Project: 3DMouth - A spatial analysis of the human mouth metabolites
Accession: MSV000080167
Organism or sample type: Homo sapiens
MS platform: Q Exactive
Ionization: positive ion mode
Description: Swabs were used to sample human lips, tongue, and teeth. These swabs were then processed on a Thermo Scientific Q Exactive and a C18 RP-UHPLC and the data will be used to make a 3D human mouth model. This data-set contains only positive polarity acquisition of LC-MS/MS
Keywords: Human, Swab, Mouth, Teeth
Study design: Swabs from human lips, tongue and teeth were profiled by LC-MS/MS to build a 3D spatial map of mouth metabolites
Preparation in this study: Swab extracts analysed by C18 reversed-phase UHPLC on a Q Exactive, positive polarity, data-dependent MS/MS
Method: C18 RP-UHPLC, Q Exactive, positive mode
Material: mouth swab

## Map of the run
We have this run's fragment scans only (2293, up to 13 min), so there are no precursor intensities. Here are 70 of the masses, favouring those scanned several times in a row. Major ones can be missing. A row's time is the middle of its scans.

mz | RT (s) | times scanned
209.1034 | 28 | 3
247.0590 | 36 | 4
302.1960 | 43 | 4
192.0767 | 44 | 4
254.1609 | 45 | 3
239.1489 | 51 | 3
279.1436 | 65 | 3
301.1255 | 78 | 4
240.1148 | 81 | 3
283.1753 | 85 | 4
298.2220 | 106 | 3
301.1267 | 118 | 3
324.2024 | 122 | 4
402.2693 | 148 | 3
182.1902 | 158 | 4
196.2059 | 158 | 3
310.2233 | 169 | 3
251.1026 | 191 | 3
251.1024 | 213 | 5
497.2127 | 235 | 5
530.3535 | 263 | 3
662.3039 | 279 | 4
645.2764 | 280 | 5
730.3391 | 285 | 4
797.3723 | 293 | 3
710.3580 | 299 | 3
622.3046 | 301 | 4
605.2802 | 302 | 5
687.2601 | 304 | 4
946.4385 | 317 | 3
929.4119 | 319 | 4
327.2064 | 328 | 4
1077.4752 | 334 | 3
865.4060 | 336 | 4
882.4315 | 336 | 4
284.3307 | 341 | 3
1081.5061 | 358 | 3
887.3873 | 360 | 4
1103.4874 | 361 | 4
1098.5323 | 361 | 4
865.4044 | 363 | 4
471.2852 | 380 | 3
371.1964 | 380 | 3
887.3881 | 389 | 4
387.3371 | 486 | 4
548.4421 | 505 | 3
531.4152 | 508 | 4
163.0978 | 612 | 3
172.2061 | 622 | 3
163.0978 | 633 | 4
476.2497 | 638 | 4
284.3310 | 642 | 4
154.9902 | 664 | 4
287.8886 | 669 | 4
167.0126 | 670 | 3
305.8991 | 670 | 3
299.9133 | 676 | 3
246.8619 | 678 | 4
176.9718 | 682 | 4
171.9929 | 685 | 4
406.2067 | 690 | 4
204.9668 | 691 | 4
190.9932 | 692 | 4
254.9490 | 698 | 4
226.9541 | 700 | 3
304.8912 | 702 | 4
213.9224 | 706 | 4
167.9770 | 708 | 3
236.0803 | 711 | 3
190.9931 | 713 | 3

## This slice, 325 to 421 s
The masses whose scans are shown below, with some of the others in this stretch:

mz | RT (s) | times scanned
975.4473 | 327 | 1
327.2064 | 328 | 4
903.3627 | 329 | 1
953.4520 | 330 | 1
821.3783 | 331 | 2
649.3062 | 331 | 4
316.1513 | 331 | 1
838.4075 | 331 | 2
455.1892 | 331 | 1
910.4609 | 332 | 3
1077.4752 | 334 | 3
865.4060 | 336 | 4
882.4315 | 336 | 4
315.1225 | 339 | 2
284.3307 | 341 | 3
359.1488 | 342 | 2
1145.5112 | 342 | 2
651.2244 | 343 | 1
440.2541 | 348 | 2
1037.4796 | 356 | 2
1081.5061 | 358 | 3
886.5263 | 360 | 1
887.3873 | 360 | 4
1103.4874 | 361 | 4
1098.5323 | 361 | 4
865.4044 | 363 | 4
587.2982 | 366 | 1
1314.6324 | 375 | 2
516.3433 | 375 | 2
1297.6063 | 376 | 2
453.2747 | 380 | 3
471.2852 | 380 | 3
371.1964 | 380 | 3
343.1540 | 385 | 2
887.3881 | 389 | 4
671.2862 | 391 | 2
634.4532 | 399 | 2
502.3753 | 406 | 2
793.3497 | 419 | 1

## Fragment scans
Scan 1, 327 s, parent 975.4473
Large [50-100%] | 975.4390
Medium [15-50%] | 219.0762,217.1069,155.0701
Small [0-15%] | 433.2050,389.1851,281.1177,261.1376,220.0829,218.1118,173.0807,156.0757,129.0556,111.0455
Tentative composition C44H72NaO22+. This ion alone may not settle the call.
Annotated peaks: 111.0455 C6H7O2+ | 129.0556 C6H9O3+ | 173.0807 C8H13O4+ | 219.0762 C14H12NaO+ | 975.4390 C44H72NaO22+ precursor

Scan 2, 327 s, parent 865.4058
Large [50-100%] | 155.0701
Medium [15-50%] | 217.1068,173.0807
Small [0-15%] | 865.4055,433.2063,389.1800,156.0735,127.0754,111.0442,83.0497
Tentative composition C40H65O20+.
Annotated peaks: 83.0497 C5H7O+ | 111.0442 C6H7O2+ | 127.0754 C7H11O2+ | 173.0807 C8H13O4+ | 217.1068 C10H17O5+ | 389.1800 C18H29O9+ | 865.4055 C40H65O20+ precursor

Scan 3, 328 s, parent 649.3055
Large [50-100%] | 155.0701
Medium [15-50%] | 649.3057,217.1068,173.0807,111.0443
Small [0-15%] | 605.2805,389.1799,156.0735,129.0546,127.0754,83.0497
Tentative composition C30H49O15+.
Structure candidates for C30H48O15 [M+H]+, most likely first: O=C1CCCCC(=O)OCCOCCOC(=O)CCCCC(=O)OCCOCCOC(=O)CCCCC(=O)OCCOCCO1 (in silico) 0.22 | something else 0.78
Annotated peaks: 83.0497 C5H7O+ | 111.0443 C6H7O2+ | 127.0754 C7H11O2+ | 129.0546 C6H9O3+ | 173.0807 C8H13O4+ | 217.1068 C10H17O5+ | 389.1799 C18H29O9+ | 605.2805 C28H45O14+ | 649.3057 C30H49O15+ precursor

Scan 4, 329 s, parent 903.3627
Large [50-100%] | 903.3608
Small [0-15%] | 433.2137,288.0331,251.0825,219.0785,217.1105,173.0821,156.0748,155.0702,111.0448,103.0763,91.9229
Ion C40H64KO20+, likely [M+K]+ of C40H64O20; structure open. This ion alone may not settle the call.
Annotated peaks: 103.0763 C5H11O2+ | 111.0448 C6H7O2+ | 173.0821 C8H13O4+ | 219.0785 C11H16KO2+ | 251.0825 C15H16KO+ | 903.3608 C40H64KO20+ precursor

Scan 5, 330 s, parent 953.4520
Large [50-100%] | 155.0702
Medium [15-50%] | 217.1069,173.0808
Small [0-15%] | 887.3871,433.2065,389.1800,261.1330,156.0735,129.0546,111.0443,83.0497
Tentative composition C44H73O22+. This ion alone may not settle the call.
Annotated peaks: 83.0497 C5H7O+ | 111.0443 C6H7O2+ | 129.0546 C6H9O3+ | 173.0808 C8H13O4+ | 217.1069 C10H17O5+ | 261.1330 C12H21O6+ | 389.1800 C18H29O9+ | 433.2065 C20H33O10+ | 887.3871 C42H63O20+

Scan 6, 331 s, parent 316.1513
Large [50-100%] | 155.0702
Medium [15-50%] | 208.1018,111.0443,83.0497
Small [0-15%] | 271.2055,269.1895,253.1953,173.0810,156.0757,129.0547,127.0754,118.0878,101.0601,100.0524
Tentative composition C13H22N3O6+.
Annotated peaks: 83.0497 C5H7O+ | 101.0601 C5H9O2+ | 111.0443 C6H7O2+ | 118.0878 C5H12NO2+ | 127.0754 C7H11O2+ | 129.0547 C6H9O3+ | 173.0810 C8H13O4+

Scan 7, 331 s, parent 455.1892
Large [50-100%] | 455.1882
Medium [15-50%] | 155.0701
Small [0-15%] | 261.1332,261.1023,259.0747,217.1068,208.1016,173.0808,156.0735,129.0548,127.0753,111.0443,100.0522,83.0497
Tentatively Lactone G (AA-DEG), O=C1CCCCC(=O)OCCOCCO1 (C10H16O5, [2M+Na]+). This ion alone may not settle the call.
Annotated peaks: 83.0497 C5H7O+ | 111.0443 C6H7O2+ | 127.0753 C7H11O2+ | 129.0548 C6H9O3+ | 173.0808 C8H13O4+ | 455.1882 C20H32NaO10+ precursor

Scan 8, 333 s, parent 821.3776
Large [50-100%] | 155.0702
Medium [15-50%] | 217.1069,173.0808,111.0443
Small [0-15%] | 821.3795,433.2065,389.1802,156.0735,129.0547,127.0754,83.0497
Tentative composition C38H61O19+.
Structure candidates for C38H60O19 [M+H]+, most likely first: O=C1CCCCC(=O)OCCOCCOC(=O)CCCCC(=O)OCCOC(=O)CCCCC(=O)OCCOCCOC(=O)CCCCC(=O)OCCOCCO1 (in silico) 0.18 | something else 0.82
Annotated peaks: 83.0497 C5H7O+ | 111.0443 C6H7O2+ | 127.0754 C7H11O2+ | 129.0547 C6H9O3+ | 173.0808 C8H13O4+ | 217.1069 C10H17O5+ | 389.1802 C18H29O9+ | 433.2065 C20H33O10+ | 821.3795 C38H61O19+ precursor

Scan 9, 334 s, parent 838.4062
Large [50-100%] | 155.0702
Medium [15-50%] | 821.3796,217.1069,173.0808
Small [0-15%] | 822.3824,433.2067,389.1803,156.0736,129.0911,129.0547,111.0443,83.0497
Ion C38H64NO19+, likely [M+NH4]+ of C38H60O19; structure open.
Annotated peaks: 83.0497 C5H7O+ | 111.0443 C6H7O2+ | 129.0547 C6H9O3+ | 129.0911 C7H13O2+ | 173.0808 C8H13O4+ | 217.1069 C10H17O5+ | 389.1803 C18H29O9+ | 433.2067 C20H33O10+ | 821.3796 C38H61O19+ | 822.3824 C37H60NO19+

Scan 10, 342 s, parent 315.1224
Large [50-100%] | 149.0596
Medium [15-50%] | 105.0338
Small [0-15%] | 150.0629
Likely Diethylene glycol dibenzoate, O=C(OCCOCCOC(=O)c1ccccc1)c1ccccc1 (C18H18O5, [M+H]+).
Structure candidates for C18H18O5 [M+H]+, most likely first: Diethylene glycol dibenzoate, O=C(OCCOCCOC(=O)c1ccccc1)c1ccccc1 0.84 | something else 0.16
Annotated peaks: 105.0338 C7H5O+ benzoyl | 149.0596 C9H9O2+

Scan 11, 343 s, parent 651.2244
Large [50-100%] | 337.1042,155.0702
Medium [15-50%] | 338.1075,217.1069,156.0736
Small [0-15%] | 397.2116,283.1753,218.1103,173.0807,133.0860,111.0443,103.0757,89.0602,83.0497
Appears at about the same time as scan 10, and the two masses fit one molecule, C18H18O5, as [M+H]+ there and [2M+Na]+ here. That would make the ion C36H36NaO10+.
Annotated peaks: 83.0497 C5H7O+ | 103.0757 C5H11O2+ | 111.0443 C6H7O2+ | 173.0807 C8H13O4+

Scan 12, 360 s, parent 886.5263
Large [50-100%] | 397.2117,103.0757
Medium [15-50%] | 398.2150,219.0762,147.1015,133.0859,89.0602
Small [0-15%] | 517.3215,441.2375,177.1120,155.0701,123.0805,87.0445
Tentative composition C44H76N3O15+.
Annotated peaks: 87.0445 C4H7O2+ | 89.0602 C4H9O2+ | 103.0757 C5H11O2+ | 123.0805 C8H11O+ | 147.1015 C7H15O3+ | 177.1120 C8H17O4+ | 219.0762 C11H11N2O3+

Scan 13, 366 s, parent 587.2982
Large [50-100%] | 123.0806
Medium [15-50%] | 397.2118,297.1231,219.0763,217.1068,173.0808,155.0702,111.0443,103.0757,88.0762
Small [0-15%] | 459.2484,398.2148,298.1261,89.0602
By mass alone: 89.0602 C4H9O2+, 88.0762 C4H10NO+. Ranked ion formulas (unconfirmed): C31H43N2O9+, score 0.20. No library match.

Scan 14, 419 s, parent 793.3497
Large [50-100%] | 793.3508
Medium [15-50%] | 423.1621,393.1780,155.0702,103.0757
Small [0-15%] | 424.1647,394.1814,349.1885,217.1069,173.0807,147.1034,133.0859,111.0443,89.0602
By mass alone: 89.0602 C4H9O2+. No confident formula. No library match.

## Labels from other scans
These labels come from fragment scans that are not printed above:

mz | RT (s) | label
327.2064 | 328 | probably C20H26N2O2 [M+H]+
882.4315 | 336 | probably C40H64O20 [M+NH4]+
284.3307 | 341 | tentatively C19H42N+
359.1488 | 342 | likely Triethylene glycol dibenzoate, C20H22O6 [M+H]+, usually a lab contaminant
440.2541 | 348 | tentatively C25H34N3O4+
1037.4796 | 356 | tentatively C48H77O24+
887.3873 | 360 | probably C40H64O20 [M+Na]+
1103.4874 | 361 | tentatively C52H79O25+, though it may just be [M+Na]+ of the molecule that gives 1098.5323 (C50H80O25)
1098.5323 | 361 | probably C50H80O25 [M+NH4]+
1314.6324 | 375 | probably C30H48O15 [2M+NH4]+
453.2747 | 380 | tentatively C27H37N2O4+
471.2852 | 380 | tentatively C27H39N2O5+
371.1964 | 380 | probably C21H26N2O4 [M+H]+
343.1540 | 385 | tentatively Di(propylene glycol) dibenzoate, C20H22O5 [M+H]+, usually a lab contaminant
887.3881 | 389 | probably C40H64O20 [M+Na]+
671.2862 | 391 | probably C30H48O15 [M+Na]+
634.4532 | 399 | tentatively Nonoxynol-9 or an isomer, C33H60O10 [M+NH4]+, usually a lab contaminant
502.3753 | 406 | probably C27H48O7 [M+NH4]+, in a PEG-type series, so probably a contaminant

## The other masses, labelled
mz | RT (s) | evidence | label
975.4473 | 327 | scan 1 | tentatively C44H72NaO22+
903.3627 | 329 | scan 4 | probably C40H64O20 [M+K]+
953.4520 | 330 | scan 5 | tentatively C44H73O22+
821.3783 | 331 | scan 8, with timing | probably [M+H]+ of the molecule that gives 838.4075 (C38H60O19)
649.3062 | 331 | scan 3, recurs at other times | tentatively C30H49O15+ (perhaps background, or a peak's tail)
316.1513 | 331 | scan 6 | tentatively C13H22N3O6+
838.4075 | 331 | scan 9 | probably C38H60O19 [M+NH4]+
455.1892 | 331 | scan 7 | tentatively Lactone G (AA-DEG), C10H16O5 [2M+Na]+, usually a lab contaminant
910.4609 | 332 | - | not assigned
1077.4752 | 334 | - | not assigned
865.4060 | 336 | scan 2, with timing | probably [M+H]+ of the molecule that gives 882.4315 (C40H64O20)
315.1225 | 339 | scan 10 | likely Diethylene glycol dibenzoate, C18H18O5 [M+H]+, usually a lab contaminant
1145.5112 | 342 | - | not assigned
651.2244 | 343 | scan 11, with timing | probably [2M+Na]+ of the molecule that gives 315.1225 (likely Diethylene glycol dibenzoate), usually a lab contaminant
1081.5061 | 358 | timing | probably [M+H]+ of the molecule that gives 1098.5323 (C50H80O25)
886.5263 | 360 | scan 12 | tentatively C44H76N3O15+
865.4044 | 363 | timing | probably [M+H]+ of the molecule that gives 887.3873 (C40H64O20)
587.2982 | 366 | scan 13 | not assigned
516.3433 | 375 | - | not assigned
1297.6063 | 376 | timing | probably [2M+H]+ of the molecule that gives 1314.6324 (C30H48O15)
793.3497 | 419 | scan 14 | not assigned

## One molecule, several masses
- At 331 s, 2 masses probably come from one molecule, C38H60O19: 838.4075 [M+NH4]+ and 821.3783 [M+H]+.
- At 336 s, 2 masses probably come from one molecule, C40H64O20: 882.4315 [M+NH4]+ and 865.4060 [M+H]+.
- At 339 s, 2 masses probably come from one molecule, likely Diethylene glycol dibenzoate (C18H18O5), usually a lab contaminant: 315.1225 [M+H]+ and 651.2244 [2M+Na]+.
- At 360 s, 2 masses probably come from one molecule, C40H64O20: 887.3873 [M+Na]+ and 865.4044 [M+H]+.
- At 361 s, 2 masses probably come from one molecule, C50H80O25: 1098.5323 [M+NH4]+ and 1081.5061 [M+H]+.
- At 375 s, 2 masses probably come from one molecule, C30H48O15: 1314.6324 [2M+NH4]+ and 1297.6063 [2M+H]+.